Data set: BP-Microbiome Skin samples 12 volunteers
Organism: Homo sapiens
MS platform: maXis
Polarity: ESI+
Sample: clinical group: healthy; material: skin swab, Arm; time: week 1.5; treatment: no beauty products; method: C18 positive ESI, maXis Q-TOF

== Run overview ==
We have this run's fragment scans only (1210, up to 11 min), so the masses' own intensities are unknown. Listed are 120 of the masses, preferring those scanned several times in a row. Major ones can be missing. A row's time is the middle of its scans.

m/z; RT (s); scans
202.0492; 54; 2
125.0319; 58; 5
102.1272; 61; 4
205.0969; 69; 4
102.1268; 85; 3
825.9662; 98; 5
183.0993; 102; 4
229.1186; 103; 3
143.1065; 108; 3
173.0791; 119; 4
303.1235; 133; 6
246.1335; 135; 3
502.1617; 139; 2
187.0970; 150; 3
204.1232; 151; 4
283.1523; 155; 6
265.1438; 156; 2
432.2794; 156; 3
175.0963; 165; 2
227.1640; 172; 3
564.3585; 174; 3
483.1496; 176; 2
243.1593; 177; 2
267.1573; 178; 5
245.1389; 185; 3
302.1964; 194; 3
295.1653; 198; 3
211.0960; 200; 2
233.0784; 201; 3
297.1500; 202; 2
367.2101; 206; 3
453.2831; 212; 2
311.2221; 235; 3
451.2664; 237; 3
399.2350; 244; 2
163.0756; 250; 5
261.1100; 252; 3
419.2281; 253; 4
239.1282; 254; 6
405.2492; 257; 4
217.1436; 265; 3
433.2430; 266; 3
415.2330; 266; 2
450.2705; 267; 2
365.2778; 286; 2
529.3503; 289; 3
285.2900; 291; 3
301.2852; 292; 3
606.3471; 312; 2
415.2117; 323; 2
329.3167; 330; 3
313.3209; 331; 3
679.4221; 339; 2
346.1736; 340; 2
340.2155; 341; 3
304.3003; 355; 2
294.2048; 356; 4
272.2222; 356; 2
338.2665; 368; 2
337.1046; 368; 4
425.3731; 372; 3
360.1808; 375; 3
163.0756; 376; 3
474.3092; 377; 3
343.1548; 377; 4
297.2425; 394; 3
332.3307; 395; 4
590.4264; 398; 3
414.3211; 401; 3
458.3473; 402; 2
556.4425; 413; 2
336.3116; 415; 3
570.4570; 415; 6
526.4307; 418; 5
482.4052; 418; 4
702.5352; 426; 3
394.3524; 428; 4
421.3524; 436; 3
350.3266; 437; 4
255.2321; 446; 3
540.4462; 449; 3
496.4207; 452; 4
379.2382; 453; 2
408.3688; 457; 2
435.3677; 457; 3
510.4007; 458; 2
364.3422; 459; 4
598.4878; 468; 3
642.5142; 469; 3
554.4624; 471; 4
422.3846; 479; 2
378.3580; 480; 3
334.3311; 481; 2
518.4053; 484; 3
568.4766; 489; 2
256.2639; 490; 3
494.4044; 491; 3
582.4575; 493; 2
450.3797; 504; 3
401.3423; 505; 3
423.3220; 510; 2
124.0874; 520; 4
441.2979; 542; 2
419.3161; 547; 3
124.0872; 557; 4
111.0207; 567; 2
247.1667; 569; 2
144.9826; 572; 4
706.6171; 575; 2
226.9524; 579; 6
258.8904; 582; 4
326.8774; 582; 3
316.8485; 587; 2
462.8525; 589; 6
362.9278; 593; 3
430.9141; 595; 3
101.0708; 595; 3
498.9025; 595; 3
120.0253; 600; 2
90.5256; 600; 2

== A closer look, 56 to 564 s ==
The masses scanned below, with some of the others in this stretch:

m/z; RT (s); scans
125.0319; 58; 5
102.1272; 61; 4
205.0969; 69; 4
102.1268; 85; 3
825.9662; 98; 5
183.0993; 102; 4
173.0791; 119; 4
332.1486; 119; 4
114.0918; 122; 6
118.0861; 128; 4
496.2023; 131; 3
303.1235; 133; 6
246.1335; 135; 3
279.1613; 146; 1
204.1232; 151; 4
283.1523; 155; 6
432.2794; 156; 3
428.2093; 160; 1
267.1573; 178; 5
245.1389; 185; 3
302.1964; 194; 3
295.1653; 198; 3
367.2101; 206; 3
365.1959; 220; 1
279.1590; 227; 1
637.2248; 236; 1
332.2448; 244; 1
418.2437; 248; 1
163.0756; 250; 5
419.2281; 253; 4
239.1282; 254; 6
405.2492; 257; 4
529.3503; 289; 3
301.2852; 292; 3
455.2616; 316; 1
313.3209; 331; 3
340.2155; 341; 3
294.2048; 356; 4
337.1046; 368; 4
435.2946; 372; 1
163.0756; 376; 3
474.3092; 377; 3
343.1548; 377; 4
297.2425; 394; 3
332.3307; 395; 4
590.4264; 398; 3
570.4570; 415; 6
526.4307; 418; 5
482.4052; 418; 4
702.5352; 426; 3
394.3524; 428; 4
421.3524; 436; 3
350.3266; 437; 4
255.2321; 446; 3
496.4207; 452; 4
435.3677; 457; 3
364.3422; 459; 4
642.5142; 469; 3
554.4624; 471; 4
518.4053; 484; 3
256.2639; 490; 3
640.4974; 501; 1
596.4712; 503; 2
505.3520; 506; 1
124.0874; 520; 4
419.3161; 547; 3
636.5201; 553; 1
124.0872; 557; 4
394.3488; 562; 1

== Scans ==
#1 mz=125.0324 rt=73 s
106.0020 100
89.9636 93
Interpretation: Tentative composition C3H6N2NaO2+. This ion alone may not settle the call.

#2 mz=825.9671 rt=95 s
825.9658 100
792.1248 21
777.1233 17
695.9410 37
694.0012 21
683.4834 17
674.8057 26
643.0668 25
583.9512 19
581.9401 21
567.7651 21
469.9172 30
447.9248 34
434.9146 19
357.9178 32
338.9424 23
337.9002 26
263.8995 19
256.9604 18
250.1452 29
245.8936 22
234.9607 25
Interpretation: Not annotated.

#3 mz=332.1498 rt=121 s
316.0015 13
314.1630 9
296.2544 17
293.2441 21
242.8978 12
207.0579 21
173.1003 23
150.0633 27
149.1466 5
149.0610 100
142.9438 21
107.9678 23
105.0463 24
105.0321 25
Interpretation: Tentative composition C18H22NO5+. This scan alone may not settle the call. Some main peaks are unassigned, so the spectrum may be mixed.

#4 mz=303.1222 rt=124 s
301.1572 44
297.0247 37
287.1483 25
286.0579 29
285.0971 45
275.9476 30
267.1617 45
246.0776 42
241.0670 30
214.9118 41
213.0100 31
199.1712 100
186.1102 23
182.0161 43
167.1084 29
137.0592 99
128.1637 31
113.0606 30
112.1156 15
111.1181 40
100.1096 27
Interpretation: Tentative composition C17H19O5+. This scan alone may not settle the call. Some main peaks are unassigned, so the spectrum may be mixed.

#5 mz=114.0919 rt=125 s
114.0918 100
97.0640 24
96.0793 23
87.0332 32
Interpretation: C6H12NO+; most likely C6H11NO as [M+H]+. No structure assigned. Estimated probability 0.89.
Peak assignments: 96.0793 = C6H10N+; 97.0640 = C6H9O+; 114.0918 = C6H12NO+ (precursor)

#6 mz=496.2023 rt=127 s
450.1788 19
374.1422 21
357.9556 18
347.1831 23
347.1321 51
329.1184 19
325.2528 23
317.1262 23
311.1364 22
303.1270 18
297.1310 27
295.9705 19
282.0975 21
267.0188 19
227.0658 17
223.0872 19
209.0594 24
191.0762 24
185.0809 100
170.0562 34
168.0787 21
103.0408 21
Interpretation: Tentative composition C20H34NO13+. Estimated probability 0.54.
Peak assignments: 185.0809 = C9H13O4+; 209.0594 = C14H9O2+; 297.1310 = C15H21O6+; 303.1270 = C10H23O10+; 347.1321 = C15H23O9+; 374.1422 = C16H24NO9+

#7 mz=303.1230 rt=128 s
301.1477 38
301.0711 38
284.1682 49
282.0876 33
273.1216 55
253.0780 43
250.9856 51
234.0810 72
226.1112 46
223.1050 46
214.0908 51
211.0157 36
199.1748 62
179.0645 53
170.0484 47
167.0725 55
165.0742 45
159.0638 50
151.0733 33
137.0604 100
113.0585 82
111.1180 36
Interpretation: Tentative composition C17H19O5+. Some main peaks are unassigned, so the spectrum may be mixed.

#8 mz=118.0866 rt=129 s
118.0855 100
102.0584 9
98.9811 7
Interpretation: Ion formula C5H12NO2+; adduct and structure open. This scan alone may not settle the call.

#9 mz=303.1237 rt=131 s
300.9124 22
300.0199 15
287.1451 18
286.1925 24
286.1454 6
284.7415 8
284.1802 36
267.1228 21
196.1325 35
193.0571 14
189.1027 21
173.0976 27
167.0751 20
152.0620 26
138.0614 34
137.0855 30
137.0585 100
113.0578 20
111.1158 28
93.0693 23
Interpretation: Tentative composition C17H19O5+. This scan alone may not settle the call. Some main peaks are unassigned, so the spectrum may be mixed.

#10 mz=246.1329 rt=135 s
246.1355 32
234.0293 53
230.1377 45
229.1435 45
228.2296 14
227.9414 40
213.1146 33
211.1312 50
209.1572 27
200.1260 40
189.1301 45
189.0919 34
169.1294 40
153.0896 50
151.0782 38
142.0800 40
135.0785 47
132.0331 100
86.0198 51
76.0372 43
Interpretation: Tentative composition C11H20NO5+. This spectrum alone may not be enough to confirm it. Some main peaks are unassigned, so the spectrum may be mixed.

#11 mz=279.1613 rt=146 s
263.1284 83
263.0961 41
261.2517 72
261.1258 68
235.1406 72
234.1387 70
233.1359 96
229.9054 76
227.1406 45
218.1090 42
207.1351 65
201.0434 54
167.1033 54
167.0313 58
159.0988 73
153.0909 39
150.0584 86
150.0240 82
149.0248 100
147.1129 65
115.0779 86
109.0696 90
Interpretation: Tentative composition C16H23O4+. This scan alone may not settle the call. Some main peaks are unassigned, so the spectrum may be mixed.

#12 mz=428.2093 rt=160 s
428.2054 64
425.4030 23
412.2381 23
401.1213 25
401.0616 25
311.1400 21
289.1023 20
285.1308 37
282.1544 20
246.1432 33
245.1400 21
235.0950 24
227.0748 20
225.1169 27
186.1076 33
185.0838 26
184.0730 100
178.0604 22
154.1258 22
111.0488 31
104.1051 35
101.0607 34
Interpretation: Neutral losses: C12H20O10 to 104.1051. By mass alone: 101.0607 C5H9O2+.

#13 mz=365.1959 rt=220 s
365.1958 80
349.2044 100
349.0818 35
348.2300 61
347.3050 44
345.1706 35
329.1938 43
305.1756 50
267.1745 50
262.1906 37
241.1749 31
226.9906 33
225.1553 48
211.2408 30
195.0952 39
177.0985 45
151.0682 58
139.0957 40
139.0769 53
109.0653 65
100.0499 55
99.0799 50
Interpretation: Tentative composition C20H29O6+. Some main peaks are unassigned, so the spectrum may be mixed.

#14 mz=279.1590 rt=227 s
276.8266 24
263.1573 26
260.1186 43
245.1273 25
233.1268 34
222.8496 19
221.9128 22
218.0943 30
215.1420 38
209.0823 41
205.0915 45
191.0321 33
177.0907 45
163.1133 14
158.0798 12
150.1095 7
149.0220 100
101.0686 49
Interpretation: [M+H]+ of C16H22O4; a weak lead is Dibutyl phthalate, CCCCOC(=O)c1ccccc1C(=O)OCCCC or something close to it.

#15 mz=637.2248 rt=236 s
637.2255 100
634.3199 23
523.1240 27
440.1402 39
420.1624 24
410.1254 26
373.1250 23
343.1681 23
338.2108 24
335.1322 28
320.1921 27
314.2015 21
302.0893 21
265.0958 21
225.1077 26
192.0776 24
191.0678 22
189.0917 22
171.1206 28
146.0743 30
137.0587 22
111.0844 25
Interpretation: Tentative composition C32H38NaO12+. Estimated probability 0.57. Class: Furanoid lignans.
Peak assignments: 137.0587 = C8H9O2+; 189.0917 = C12H13O2+; 191.0678 = C9H12NaO3+; 225.1077 = C10H18NaO4+; 523.1240 = C25H24NaO11+; 637.2255 = C32H38NaO12+ (precursor)
Chance of each structure for C32H38O12 [M+Na]+: buddlenol C, COc1cc(C(O)C(CO)Oc2c(OC)cc(C3OCC4C(c5cc(OC)c(O)c(OC)c5)OCC34)cc2OC)ccc1O: 0.12; COc1ccc(C(O)C(CO)Oc2c(OC)cc(C3OCC4C(c5cc(OC)c(O)c(OC)c5)OCC34)cc2OC)cc1O: 0.04; COc1cc(C(O)C(OC)Oc2c(OC)cc(C3OCC4C(c5cc(OC)c(O)c(OC)c5)OCC34)cc2OC)ccc1O: 0.04; not listed: 0.80

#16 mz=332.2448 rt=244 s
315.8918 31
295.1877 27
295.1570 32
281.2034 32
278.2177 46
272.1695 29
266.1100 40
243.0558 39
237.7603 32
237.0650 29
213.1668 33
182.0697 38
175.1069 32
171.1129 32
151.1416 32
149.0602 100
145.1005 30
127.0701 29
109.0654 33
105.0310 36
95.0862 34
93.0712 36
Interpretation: Tentative composition C17H34NO5+. This spectrum alone may not be enough to confirm it. Some main peaks are unassigned, so the spectrum may be mixed.

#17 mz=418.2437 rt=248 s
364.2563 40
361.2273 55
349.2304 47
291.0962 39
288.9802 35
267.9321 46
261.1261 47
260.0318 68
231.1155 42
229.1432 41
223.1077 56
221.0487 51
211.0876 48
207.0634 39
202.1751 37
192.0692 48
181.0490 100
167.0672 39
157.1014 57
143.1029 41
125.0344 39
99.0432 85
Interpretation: Tentative composition C20H36NO8+. This ion alone may not settle the call. Some main peaks are unassigned, so the spectrum may be mixed.

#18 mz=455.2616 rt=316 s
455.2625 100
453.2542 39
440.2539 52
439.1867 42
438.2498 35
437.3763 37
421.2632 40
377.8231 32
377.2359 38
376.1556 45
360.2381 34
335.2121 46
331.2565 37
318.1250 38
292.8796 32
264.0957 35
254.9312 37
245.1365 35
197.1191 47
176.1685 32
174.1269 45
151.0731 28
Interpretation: Unknown.

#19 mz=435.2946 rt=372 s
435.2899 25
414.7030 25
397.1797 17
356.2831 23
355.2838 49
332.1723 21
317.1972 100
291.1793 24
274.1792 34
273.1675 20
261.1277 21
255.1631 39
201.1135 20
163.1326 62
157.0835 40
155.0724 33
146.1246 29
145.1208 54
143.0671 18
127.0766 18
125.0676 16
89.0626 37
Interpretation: [M+H]+ of C22H42O8; probably Bis[2-(2-butoxyethoxy)ethyl] hexandioate, CCCCOCCOCCOC(=O)CCCCC(=O)OCCOCCOCCCC or a near isomer. Some main peaks are unassigned, so the spectrum may be mixed.

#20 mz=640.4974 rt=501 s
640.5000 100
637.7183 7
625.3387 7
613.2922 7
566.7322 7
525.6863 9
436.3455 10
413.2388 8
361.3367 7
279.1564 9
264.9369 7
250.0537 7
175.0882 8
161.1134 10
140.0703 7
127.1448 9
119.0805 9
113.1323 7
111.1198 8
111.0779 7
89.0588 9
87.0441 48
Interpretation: By mass alone: 119.0805 C4H11N2O2+, 113.1323 C8H17+, 89.0588 C4H9O2+, 87.0441 C4H7O2+.

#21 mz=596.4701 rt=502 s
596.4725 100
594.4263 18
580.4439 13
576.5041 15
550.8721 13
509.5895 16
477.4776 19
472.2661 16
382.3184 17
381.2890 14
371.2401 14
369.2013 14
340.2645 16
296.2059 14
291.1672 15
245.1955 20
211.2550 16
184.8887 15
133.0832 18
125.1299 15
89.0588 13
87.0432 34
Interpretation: By mass alone: 89.0588 C4H9O2+, 87.0432 C4H7O2+.

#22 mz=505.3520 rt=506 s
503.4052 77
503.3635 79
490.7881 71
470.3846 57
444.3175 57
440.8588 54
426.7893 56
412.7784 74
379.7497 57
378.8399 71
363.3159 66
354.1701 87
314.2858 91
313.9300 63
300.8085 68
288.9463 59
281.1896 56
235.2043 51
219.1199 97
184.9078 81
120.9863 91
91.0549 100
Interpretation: By mass alone: 91.0549 C7H7+.

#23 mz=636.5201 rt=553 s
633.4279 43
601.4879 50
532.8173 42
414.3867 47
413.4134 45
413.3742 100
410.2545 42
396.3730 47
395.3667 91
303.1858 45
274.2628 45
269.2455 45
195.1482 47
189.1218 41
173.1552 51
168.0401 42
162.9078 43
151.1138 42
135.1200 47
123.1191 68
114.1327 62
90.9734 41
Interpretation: Tentative composition C38H70NO6+. Some main peaks are unassigned, so the spectrum may be mixed.

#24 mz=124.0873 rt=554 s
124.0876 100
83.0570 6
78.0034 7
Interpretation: Ion formula C6H10N3+; adduct and structure open. This scan alone may not settle the call.

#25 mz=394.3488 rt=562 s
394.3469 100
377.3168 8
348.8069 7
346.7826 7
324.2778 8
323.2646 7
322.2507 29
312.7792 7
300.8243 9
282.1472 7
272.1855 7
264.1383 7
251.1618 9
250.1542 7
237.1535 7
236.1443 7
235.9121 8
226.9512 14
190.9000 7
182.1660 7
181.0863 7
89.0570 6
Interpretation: Ion formula C28H44N+; adduct and structure open. This scan alone may not settle the call.

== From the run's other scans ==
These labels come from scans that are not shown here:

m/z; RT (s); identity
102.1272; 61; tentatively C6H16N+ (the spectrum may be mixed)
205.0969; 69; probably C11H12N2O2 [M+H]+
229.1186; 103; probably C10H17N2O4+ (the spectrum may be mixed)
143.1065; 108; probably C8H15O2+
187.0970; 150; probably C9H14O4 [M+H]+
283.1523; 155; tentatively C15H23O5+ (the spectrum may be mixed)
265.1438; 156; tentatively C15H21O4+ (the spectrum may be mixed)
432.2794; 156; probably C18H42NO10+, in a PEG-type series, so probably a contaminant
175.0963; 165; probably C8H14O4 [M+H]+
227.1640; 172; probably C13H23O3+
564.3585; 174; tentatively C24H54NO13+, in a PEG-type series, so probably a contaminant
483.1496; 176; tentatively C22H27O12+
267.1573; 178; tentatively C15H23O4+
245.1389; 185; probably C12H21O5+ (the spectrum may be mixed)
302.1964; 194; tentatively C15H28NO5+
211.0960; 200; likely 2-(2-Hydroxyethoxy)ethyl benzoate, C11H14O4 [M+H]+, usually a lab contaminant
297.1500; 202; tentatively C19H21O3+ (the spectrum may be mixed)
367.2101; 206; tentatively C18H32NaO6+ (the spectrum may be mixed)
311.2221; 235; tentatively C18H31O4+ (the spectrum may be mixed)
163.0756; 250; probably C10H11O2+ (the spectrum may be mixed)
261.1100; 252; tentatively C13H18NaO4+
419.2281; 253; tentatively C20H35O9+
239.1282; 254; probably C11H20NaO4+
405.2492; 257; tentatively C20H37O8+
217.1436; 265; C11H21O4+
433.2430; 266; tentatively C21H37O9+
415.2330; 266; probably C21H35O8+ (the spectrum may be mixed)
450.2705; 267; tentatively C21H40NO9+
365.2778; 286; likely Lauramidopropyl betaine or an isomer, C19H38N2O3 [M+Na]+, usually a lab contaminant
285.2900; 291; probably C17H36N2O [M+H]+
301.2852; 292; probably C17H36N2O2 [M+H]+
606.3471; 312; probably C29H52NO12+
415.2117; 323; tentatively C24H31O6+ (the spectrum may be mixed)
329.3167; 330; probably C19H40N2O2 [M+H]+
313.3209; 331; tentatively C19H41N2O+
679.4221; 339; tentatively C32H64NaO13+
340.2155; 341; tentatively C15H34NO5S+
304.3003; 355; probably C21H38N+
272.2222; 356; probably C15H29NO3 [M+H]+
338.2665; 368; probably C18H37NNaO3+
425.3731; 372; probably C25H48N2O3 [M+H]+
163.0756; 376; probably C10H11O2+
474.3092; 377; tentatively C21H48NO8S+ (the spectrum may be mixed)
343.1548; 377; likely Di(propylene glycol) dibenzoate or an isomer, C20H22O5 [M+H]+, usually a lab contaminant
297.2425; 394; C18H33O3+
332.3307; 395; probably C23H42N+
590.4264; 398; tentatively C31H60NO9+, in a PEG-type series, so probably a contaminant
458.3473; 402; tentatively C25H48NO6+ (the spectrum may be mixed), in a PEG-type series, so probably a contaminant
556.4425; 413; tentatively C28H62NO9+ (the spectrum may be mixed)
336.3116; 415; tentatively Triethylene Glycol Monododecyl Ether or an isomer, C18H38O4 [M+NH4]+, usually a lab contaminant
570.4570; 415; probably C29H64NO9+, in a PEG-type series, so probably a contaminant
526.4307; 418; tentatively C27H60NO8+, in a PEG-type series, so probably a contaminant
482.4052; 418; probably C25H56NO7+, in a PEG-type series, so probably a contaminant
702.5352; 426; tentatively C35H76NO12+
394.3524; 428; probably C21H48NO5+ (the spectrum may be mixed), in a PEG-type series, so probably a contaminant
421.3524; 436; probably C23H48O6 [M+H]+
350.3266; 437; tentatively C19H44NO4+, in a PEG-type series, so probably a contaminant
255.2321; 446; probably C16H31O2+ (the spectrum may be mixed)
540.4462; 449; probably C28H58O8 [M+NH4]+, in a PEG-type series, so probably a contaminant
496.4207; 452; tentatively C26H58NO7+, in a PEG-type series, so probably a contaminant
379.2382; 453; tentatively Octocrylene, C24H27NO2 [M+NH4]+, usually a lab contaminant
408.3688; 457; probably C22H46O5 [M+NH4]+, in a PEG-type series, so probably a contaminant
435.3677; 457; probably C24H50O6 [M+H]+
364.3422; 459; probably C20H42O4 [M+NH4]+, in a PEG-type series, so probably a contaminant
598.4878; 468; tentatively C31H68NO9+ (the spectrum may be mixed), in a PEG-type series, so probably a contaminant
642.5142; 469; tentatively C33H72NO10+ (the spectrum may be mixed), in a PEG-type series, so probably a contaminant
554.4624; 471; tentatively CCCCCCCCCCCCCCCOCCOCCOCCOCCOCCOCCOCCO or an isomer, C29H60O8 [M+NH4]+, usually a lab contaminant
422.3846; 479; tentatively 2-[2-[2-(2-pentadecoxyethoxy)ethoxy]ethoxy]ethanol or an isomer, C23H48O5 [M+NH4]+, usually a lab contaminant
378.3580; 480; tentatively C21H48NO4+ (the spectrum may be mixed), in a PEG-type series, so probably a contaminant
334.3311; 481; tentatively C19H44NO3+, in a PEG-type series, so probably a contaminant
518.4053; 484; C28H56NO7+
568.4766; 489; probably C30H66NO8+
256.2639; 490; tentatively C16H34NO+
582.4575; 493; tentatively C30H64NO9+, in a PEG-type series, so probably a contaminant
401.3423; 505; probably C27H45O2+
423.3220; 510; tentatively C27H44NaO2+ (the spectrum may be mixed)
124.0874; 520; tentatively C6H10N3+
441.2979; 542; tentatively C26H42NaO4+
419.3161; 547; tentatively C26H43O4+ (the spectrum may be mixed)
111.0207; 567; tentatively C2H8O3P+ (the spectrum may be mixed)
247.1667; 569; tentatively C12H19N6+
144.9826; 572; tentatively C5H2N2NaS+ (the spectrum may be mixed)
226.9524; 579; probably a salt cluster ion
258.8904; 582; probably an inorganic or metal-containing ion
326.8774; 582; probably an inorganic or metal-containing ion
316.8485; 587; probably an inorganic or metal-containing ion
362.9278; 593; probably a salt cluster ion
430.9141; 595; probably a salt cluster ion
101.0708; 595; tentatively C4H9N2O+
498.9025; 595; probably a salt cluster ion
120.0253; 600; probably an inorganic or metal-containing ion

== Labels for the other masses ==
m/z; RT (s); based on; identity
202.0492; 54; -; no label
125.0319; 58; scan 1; tentatively C3H6N2NaO2+
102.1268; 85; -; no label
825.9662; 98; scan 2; no label
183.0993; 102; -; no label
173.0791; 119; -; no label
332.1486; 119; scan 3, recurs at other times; tentatively C18H22NO5+ (the spectrum may be mixed) (perhaps background, or a peak's tail)
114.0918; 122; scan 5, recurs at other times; probably C6H11NO [M+H]+ (perhaps background, or a peak's tail)
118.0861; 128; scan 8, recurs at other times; probably C5H12NO2+ (perhaps background, or a peak's tail)
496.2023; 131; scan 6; tentatively C20H34NO13+
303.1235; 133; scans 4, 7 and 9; tentatively C17H19O5+ (the spectrum may be mixed)
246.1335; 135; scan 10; tentatively C11H20NO5+ (the spectrum may be mixed)
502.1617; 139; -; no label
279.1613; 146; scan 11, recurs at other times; tentatively C16H23O4+ (the spectrum may be mixed) (perhaps background, or a peak's tail)
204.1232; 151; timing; probably [M+NH4]+ of the molecule that gives 187.0970 (C9H14O4)
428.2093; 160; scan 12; no label
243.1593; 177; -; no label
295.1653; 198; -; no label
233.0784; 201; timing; probably [M+Na]+ of the molecule that gives 211.0960 (likely 2-(2-Hydroxyethoxy)ethyl benzoate), usually a lab contaminant
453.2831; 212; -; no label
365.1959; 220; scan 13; tentatively C20H29O6+ (the spectrum may be mixed)
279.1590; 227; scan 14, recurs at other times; tentatively Dibutyl phthalate or an isomer, C16H22O4 [M+H]+, usually a lab contaminant (perhaps background, or a peak's tail)
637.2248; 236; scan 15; tentatively C32H38NaO12+
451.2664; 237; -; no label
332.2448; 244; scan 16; tentatively C17H34NO5+ (the spectrum may be mixed)
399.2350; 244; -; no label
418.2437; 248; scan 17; tentatively C20H36NO8+ (the spectrum may be mixed)
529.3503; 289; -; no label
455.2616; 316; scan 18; no label
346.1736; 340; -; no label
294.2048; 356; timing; probably [M+Na]+ of the molecule that gives 272.2222 (C15H29NO3)
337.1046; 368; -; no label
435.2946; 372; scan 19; likely Bis[2-(2-butoxyethoxy)ethyl] hexandioate or an isomer, C22H42O8 [M+H]+ (the spectrum may be mixed), usually a lab contaminant
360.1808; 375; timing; probably [M+NH4]+ of the molecule that gives 343.1548 (likely Di(propylene glycol) dibenzoate or an isomer), usually a lab contaminant
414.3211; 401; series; probably a PEG-type polymer or detergent, one of a series with steps of C2H4O
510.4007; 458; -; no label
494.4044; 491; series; probably a PEG-type polymer or detergent, one of a series with steps of C2H4O
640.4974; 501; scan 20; no label
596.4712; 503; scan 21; no label
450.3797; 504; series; probably a PEG-type polymer or detergent, one of a series with steps of C2H4O
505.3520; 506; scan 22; no label
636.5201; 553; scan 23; tentatively C38H70NO6+ (the spectrum may be mixed)
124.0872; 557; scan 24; probably C6H10N3+
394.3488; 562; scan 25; probably C28H44N+
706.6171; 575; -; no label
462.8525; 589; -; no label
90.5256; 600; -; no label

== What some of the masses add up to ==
- At 150 s, 2 masses probably come from one molecule, C9H14O4: 187.0970 [M+H]+ and 204.1232 [M+NH4]+.
- At 200 s, 2 masses probably come from one molecule, likely 2-(2-Hydroxyethoxy)ethyl benzoate (C11H14O4), usually a lab contaminant: 211.0960 [M+H]+ and 233.0784 [M+Na]+.
- At 356 s, 2 masses probably come from one molecule, C15H29NO3: 272.2222 [M+H]+ and 294.2048 [M+Na]+.
- At 377 s, 2 masses probably come from one molecule, likely Di(propylene glycol) dibenzoate or an isomer (C20H22O5), usually a lab contaminant: 343.1548 [M+H]+ and 360.1808 [M+NH4]+.